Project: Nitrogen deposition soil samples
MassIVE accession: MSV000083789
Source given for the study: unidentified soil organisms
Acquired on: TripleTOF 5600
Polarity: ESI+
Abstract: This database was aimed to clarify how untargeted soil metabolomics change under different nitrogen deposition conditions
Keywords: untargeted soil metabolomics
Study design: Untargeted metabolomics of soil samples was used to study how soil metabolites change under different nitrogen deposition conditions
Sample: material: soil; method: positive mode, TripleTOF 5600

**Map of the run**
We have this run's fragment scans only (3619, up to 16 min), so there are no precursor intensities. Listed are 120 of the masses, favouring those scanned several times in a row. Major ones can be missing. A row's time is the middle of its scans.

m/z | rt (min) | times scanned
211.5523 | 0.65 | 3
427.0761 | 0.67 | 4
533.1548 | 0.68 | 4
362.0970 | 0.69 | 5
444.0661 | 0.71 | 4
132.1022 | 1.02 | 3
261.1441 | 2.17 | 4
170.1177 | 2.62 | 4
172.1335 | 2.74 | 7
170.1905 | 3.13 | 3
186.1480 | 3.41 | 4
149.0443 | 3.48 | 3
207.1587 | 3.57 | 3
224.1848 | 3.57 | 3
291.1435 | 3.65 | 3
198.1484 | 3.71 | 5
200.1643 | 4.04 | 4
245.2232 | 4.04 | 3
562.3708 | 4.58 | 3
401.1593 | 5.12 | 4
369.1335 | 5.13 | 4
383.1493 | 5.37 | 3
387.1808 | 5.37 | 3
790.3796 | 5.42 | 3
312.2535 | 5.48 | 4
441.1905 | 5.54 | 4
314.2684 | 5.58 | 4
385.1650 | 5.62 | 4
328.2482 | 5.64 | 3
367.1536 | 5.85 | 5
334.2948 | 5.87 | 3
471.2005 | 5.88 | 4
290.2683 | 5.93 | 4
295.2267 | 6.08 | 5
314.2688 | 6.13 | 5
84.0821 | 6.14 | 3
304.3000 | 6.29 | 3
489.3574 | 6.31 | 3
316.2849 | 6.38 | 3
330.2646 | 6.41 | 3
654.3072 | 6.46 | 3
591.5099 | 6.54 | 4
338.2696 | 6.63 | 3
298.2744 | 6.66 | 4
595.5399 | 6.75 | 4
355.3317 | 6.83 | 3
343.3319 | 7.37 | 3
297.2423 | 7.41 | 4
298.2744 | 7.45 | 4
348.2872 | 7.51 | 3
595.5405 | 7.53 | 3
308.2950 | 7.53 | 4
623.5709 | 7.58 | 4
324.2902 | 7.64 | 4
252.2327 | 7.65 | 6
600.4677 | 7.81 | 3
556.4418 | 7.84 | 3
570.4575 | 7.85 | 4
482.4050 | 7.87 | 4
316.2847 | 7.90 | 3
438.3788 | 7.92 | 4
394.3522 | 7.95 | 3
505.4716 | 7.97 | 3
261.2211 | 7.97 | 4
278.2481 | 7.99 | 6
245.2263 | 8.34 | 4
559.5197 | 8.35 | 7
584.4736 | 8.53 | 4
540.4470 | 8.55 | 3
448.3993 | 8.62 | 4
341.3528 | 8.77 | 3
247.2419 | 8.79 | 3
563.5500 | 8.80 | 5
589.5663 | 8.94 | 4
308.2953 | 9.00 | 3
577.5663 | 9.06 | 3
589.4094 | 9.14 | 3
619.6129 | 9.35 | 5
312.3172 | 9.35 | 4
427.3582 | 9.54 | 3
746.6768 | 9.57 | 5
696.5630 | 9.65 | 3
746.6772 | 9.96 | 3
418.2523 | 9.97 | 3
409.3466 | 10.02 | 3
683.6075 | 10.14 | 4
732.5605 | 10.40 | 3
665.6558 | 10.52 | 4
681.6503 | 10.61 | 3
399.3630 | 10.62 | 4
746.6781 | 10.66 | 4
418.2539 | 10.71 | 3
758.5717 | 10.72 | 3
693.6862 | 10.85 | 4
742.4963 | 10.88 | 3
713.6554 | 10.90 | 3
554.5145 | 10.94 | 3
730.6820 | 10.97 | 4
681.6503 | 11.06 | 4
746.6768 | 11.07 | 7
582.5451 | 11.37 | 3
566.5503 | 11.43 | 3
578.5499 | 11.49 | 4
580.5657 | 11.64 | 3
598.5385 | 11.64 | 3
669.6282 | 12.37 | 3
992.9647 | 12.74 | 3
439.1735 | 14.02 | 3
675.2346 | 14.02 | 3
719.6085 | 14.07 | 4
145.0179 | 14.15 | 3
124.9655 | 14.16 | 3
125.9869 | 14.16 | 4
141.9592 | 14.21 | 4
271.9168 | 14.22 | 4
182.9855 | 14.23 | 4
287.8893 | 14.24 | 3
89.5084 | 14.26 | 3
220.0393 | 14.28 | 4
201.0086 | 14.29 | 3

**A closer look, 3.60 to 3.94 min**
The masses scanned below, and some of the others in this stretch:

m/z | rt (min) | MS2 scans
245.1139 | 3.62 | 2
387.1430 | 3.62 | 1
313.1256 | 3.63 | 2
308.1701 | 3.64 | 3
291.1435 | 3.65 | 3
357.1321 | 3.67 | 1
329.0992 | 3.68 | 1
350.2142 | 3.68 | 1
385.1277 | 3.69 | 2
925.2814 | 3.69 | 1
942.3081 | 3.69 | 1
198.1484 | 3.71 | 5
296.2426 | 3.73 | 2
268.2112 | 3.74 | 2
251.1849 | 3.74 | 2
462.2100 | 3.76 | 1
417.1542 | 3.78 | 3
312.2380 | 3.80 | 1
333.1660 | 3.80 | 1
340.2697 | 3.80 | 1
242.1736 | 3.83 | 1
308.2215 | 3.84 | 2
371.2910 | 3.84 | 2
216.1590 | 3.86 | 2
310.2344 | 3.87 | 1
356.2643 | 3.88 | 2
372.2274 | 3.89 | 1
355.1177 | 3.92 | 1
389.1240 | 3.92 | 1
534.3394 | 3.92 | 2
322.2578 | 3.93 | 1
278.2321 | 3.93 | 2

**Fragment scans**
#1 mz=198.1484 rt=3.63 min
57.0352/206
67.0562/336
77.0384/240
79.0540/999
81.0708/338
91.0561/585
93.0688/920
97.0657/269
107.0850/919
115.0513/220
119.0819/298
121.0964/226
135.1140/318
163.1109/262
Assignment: The ion is C11H20NO2+. A better scan would help confirm this.

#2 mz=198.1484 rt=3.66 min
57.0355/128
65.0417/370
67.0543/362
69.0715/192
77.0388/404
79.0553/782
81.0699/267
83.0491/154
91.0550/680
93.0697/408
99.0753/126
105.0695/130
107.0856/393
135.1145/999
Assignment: The ion is C11H20NO2+.
Peaks:
- 107.0856 C8H11+ (C3H9NO2 lost)
- 105.0695 C8H9+
- 93.0697 C7H9+
- 91.0550 C7H7+
- 83.0491 C5H7O+
- 81.0699 C6H9+
- 79.0553 C6H7+
- 77.0388 C6H5+
- 67.0543 C5H7+

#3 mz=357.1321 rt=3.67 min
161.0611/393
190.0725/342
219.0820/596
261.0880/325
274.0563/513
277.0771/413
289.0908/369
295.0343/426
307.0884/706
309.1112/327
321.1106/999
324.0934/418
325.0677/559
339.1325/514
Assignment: Best ion formula, uncertain: C20H21O6+. A better scan would help confirm this.

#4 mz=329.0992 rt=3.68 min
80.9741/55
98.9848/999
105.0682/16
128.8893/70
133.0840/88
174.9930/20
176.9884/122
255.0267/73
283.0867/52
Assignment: C13H22KO7+; most likely C13H22O7 as [M+K]+. No structure assigned. This ion alone may not settle the call.
Peaks:
- 255.0267 C9H12KO6+ (C4H10O lost)
- 98.9848 C2H4KO2+
- 80.9741 C2H2KO+

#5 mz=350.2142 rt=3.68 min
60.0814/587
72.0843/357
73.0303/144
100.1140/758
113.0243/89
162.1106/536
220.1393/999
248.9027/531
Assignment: By mass alone: 113.0243 C5H5O3+, 60.0814 C3H10N+.

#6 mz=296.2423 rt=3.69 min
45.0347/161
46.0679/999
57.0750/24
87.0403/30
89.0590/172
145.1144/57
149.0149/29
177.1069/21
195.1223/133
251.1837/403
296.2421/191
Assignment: Neutral losses: C2H7N to 251.1837. By mass alone: 89.0590 C4H9O2+. Commonly read as 89.0590 (polyethylene glycol unit), though other structures fit.

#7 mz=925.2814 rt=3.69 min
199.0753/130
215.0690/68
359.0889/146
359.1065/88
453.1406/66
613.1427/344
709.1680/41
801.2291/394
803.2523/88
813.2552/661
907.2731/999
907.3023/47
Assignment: C56H45O13+; most likely C56H44O13 as [M+H]+. No structure assigned. Likely class: 2-arylbenzofuran flavonoids. A better scan would help confirm this.
Peaks:
- 907.2731 C56H43O12+ (H2O lost)
- 803.2523 C49H39O11+
- 801.2291 C49H37O11+
- 709.1680 C42H29O11+
- 453.1406 C21H25O11+
- 359.1065 C26H15O2+
- 199.0753 C13H11O2+
Structure candidates for C56H44O13 [M+H]+, most likely first:
- Kobophenol A, Oc1ccc(C2Oc3cc(O)cc(C4c5c(cc(O)cc5C5C(c6ccc(O)cc6)OC(c6ccc(O)cc6)C5c5cc(O)cc(O)c5)OC4c4ccc(O)cc4)c3C2c2cc(O)cc(O)c2)cc1 0.12
- Oc1ccc(C(O)C2c3c(C4c5cc(O)cc6c5C(c5cc(O)cc(O)c5C4c4ccc(O)cc4)C(c4ccc(O)cc4)O6)c(O)cc(O)c3C(c3ccc(O)cc3)C2c2cc(O)cc(O)c2)cc1 0.05
- Oc1ccc(C(O)C2c3c4c(cc(O)c3C(c3ccc(O)cc3)C2c2cc(O)cc(O)c2)OC(c2ccc(O)cc2)C4c2cc(O)cc3c2C(c2cc(O)cc(O)c2)C(c2ccc(O)cc2)O3)cc1 (in silico) 0.04
- not listed 0.79

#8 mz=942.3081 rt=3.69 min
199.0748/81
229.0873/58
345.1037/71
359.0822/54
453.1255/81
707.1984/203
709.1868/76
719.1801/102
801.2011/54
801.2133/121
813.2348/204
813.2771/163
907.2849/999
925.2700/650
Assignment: Appears at about the same time as scan 7, and together they fit one molecule, C56H44O13, as [M+H]+ there and [M+NH4]+ here. That would make the ion C56H48NO13+.

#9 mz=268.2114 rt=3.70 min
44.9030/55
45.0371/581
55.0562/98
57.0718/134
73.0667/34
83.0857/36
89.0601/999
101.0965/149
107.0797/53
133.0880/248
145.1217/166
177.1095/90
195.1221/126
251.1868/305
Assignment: Likely Tetraethyleneglycol monobutyl ether, CCCCOCCOCCOCCOCCO (C12H26O5, [M+NH4]+). Likely class: Organooxygen compounds.
Peaks:
- 251.1868 C12H27O5+ (NH3 lost)
- 195.1221 C8H19O5+ (piece *OCCOCCOCCOCCO)
- 145.1217 C8H17O2+ (piece *CCOCCOCCCC)
- 101.0965 C6H13O+ (piece *CCOCCCC)
- 89.0601 C4H9O2+ (piece *CCOCCO)
Structure candidates for C12H26O5 [M+NH4]+, most likely first:
- Tetraethyleneglycol monobutyl ether, CCCCOCCOCCOCCOCCO 0.88
- not listed 0.12

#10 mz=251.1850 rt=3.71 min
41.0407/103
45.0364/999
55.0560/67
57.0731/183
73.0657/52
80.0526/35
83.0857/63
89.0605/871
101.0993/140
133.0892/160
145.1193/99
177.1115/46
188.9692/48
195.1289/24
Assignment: Elutes with scan 9, and the two masses fit one molecule, C12H26O5, as [M+NH4]+ there and [M+H]+ here. The ion is then C12H27O5+.

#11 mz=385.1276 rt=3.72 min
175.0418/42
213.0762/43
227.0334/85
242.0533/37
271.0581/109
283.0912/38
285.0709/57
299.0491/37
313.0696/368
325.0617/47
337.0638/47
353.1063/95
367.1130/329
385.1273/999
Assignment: Best ion formula, uncertain: C21H21O7+.

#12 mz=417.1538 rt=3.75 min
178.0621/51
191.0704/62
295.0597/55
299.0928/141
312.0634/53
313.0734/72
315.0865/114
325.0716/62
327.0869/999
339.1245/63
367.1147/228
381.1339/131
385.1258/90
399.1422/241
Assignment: C22H25O8+; most likely C22H24O8 as [M+H]+. No structure assigned.
Peaks:
- 399.1422 C22H23O7+ (H2O lost)
- 381.1339 C22H21O6+ (2 H2O lost)
- 339.1245 C20H19O5+ (C2H6O3 lost)
- 327.0869 C18H15O6+ (C4H10O2 lost)
- 315.0865 C17H15O6+
- 299.0928 C17H15O5+
- 191.0704 C11H11O3+

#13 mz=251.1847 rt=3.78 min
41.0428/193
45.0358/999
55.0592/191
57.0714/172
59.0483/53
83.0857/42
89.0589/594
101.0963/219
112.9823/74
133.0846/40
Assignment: Elutes with scan 9, and together they fit one molecule, C12H26O5, as [M+NH4]+ there and [M+H]+ here. So this ion is probably C12H27O5+.

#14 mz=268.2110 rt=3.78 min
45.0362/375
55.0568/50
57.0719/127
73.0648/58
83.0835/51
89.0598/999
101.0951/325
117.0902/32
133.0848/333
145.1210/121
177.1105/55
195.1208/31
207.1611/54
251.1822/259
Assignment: Best ion formula, uncertain: C12H30NO5+. This ion alone may not settle the call.

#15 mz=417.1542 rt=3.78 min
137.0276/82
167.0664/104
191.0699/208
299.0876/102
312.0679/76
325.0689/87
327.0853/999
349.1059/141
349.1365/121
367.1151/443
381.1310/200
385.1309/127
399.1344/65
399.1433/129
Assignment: C22H25O8+; most likely C22H24O8 as [M+H]+. No structure assigned.
Peaks:
- 399.1433 C22H23O7+ (H2O lost)
- 385.1309 C21H21O7+ (CH4O lost)
- 349.1059 C21H17O5+
- 327.0853 C18H15O6+ (C4H10O2 lost)
- 191.0699 C11H11O3+

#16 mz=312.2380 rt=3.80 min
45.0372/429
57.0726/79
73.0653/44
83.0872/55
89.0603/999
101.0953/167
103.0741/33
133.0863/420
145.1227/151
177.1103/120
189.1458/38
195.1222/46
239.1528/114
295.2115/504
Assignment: Likely 2-[2-[2-[2-(2-butoxyethoxy)ethoxy]ethoxy]ethoxy]ethanol, CCCCOCCOCCOCCOCCOCCO (C14H30O6, [M+NH4]+). Likely class: Organooxygen compounds.
Peaks:
- 295.2115 C14H31O6+ (NH3 lost)
- 195.1222 C8H19O5+ (piece *OCCOCCOCCOCCO)
- 145.1227 C8H17O2+ (piece *CCOCCOCCCC)
- 133.0863 C6H13O3+ (piece *CCOCCOCCO)
- 101.0953 C6H13O+ (piece *CCOCCCC)
- 89.0603 C4H9O2+ (piece *CCOCCO)
- 73.0653 C4H9O+ (piece *OCCCC)
Structure candidates for C14H30O6 [M+NH4]+, most likely first:
- 2-[2-[2-[2-(2-butoxyethoxy)ethoxy]ethoxy]ethoxy]ethanol, CCCCOCCOCCOCCOCCOCCO 0.72
- not listed 0.28

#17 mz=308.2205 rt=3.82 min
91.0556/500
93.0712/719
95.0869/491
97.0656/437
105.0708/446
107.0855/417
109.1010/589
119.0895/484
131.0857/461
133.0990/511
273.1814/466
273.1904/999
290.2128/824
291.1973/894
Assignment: By mass alone: 131.0857 C10H11+, 109.1010 C8H13+, 107.0855 C8H11+, 105.0708 C8H9+, 97.0656 C6H9O+.

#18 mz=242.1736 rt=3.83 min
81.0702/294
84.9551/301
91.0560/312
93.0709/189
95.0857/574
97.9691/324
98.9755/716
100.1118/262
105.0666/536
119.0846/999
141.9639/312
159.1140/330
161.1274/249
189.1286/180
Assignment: Best ion formula, uncertain: C13H24NO3+. A better scan would help confirm this. Some main peaks are unassigned, so the spectrum may be mixed.

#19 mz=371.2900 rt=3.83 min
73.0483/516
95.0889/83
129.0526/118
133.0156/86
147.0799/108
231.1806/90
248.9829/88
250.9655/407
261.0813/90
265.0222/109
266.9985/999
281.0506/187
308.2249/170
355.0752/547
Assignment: Reads as siloxane background ion.

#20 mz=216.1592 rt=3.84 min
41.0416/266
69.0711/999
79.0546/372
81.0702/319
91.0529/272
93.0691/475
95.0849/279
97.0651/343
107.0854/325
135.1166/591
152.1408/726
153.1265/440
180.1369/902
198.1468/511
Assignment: Best ion formula, uncertain: C11H22NO3+. A better scan would help confirm this.

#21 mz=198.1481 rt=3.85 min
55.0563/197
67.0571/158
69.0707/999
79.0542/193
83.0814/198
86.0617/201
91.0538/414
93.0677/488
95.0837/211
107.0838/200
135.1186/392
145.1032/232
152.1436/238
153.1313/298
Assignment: The ion is C11H20NO2+. A better scan would help confirm this. Some main peaks are unassigned, so the spectrum may be mixed.

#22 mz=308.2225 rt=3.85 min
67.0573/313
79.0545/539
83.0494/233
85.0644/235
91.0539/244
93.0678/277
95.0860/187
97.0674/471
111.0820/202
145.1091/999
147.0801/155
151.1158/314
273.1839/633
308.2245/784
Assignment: The ion is C18H30NO3+.
Peaks:
- 308.2245 C18H30NO3+ (precursor)
- 273.1839 C18H25O2+ (H2O + NH3 lost)
- 147.0801 C10H11O+
- 95.0860 C7H11+
- 91.0539 C7H7+
- 85.0644 C5H9O+
- 83.0494 C5H7O+
- 79.0545 C6H7+

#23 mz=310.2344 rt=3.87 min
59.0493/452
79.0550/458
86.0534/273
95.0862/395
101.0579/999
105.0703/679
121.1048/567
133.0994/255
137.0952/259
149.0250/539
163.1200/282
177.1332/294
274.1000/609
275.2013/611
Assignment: By mass alone: 105.0703 C8H9+, 95.0862 C7H11+, 79.0550 C6H7+, 59.0493 C3H7O+.

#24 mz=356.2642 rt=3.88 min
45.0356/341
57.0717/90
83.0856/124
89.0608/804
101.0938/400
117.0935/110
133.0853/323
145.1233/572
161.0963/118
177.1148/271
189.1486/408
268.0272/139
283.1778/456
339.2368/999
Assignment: The ion is C16H38NO7+. Likely class: Organooxygen compounds.
Peaks:
- 339.2368 C16H35O7+ (NH3 lost)
- 189.1486 C10H21O3+
- 177.1148 C11H15NO+•
- 161.0963 C11H13O+
- 145.1233 C8H17O2+
- 133.0853 C6H13O3+
- 89.0608 C4H9O2+
- 83.0856 C6H11+

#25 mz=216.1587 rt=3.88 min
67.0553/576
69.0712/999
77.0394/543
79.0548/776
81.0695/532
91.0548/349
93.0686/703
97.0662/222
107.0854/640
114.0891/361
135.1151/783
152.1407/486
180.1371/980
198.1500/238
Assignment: Best ion formula, uncertain: C11H22NO3+. A better scan would help confirm this.

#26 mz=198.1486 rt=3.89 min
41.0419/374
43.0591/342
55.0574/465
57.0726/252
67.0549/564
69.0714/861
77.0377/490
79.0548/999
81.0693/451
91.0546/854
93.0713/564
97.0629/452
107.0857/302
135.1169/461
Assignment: The ion is C11H20NO2+. A better scan would help confirm this.

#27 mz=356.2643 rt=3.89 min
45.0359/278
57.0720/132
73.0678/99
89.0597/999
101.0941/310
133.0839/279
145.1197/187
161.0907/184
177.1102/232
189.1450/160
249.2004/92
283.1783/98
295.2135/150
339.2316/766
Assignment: The ion is C16H38NO7+. A better scan would help confirm this. Some main peaks are unassigned, so the spectrum may be mixed.

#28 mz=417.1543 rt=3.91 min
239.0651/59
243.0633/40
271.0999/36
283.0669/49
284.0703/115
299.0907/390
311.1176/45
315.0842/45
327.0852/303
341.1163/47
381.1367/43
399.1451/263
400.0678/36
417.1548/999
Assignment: C22H25O8+; most likely C22H24O8 as [M+H]+. No structure assigned.
Peaks:
- 417.1548 C22H25O8+ (precursor)
- 399.1451 C22H23O7+ (H2O lost)
- 327.0852 C18H15O6+ (C4H10O2 lost)
- 299.0907 C17H15O5+

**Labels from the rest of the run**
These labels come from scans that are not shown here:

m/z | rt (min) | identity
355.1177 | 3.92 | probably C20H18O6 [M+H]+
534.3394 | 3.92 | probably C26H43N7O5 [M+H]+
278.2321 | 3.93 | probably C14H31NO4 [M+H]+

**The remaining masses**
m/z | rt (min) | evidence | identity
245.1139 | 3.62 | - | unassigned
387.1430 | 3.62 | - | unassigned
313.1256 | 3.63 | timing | probably [M+Na]+ of the molecule that gives 329.0992 (C13H22O7)
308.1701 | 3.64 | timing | probably [M+NH4]+ of the molecule that gives 329.0992 (C13H22O7)
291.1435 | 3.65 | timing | probably [M+H]+ of the molecule that gives 329.0992 (C13H22O7)
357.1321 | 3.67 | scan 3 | tentatively C20H21O6+
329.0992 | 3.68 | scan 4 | probably C13H22O7 [M+K]+
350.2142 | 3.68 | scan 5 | unassigned
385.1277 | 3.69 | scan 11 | tentatively C21H21O7+
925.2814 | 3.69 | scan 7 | probably C56H44O13 [M+H]+
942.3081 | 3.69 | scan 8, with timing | probably [M+NH4]+ of the molecule that gives 925.2814 (C56H44O13)
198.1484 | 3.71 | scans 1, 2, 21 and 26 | probably C11H20NO2+
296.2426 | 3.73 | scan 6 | unassigned
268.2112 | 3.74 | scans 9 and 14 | likely Tetraethyleneglycol monobutyl ether, C12H26O5 [M+NH4]+, usually a lab contaminant
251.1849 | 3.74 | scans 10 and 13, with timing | probably [M+H]+ of the molecule that gives 268.2112 (likely Tetraethyleneglycol monobutyl ether), usually a lab contaminant
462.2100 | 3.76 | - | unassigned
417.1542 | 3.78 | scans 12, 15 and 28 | probably C22H24O8 [M+H]+
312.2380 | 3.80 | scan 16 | likely 2-[2-[2-[2-(2-butoxyethoxy)ethoxy]ethoxy]ethoxy]ethanol, C14H30O6 [M+NH4]+, usually a lab contaminant
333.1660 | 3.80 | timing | probably [M+K]+ of the molecule that gives 312.2380 (C14H30O6), usually a lab contaminant
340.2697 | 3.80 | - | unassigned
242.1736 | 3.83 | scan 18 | tentatively C13H24NO3+ (the spectrum may be mixed)
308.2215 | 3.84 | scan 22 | C18H30NO3+
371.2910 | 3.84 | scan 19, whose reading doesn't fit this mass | unassigned
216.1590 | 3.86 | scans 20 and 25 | tentatively C11H22NO3+
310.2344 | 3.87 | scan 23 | unassigned
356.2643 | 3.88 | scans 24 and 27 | C16H38NO7+
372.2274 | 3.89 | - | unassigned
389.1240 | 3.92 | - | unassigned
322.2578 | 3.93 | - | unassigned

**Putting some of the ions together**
- At 3.68 min, 4 masses probably come from one molecule, C13H22O7: 329.0992 [M+K]+, 291.1435 [M+H]+, 313.1256 [M+Na]+ and 308.1701 [M+NH4]+.
- At 3.69 min, 2 masses probably come from one molecule, C56H44O13: 925.2814 [M+H]+ and 942.3081 [M+NH4]+.
- At 3.74 min, 2 masses probably come from one molecule, likely Tetraethyleneglycol monobutyl ether (C12H26O5), usually a lab contaminant: 268.2112 [M+NH4]+ and 251.1849 [M+H]+.
- At 3.80 min, 2 masses probably come from one molecule, likely 2-[2-[2-[2-(2-butoxyethoxy)ethoxy]ethoxy]ethoxy]ethanol (C14H30O6), usually a lab contaminant: 312.2380 [M+NH4]+ and 333.1660 [M+K]+.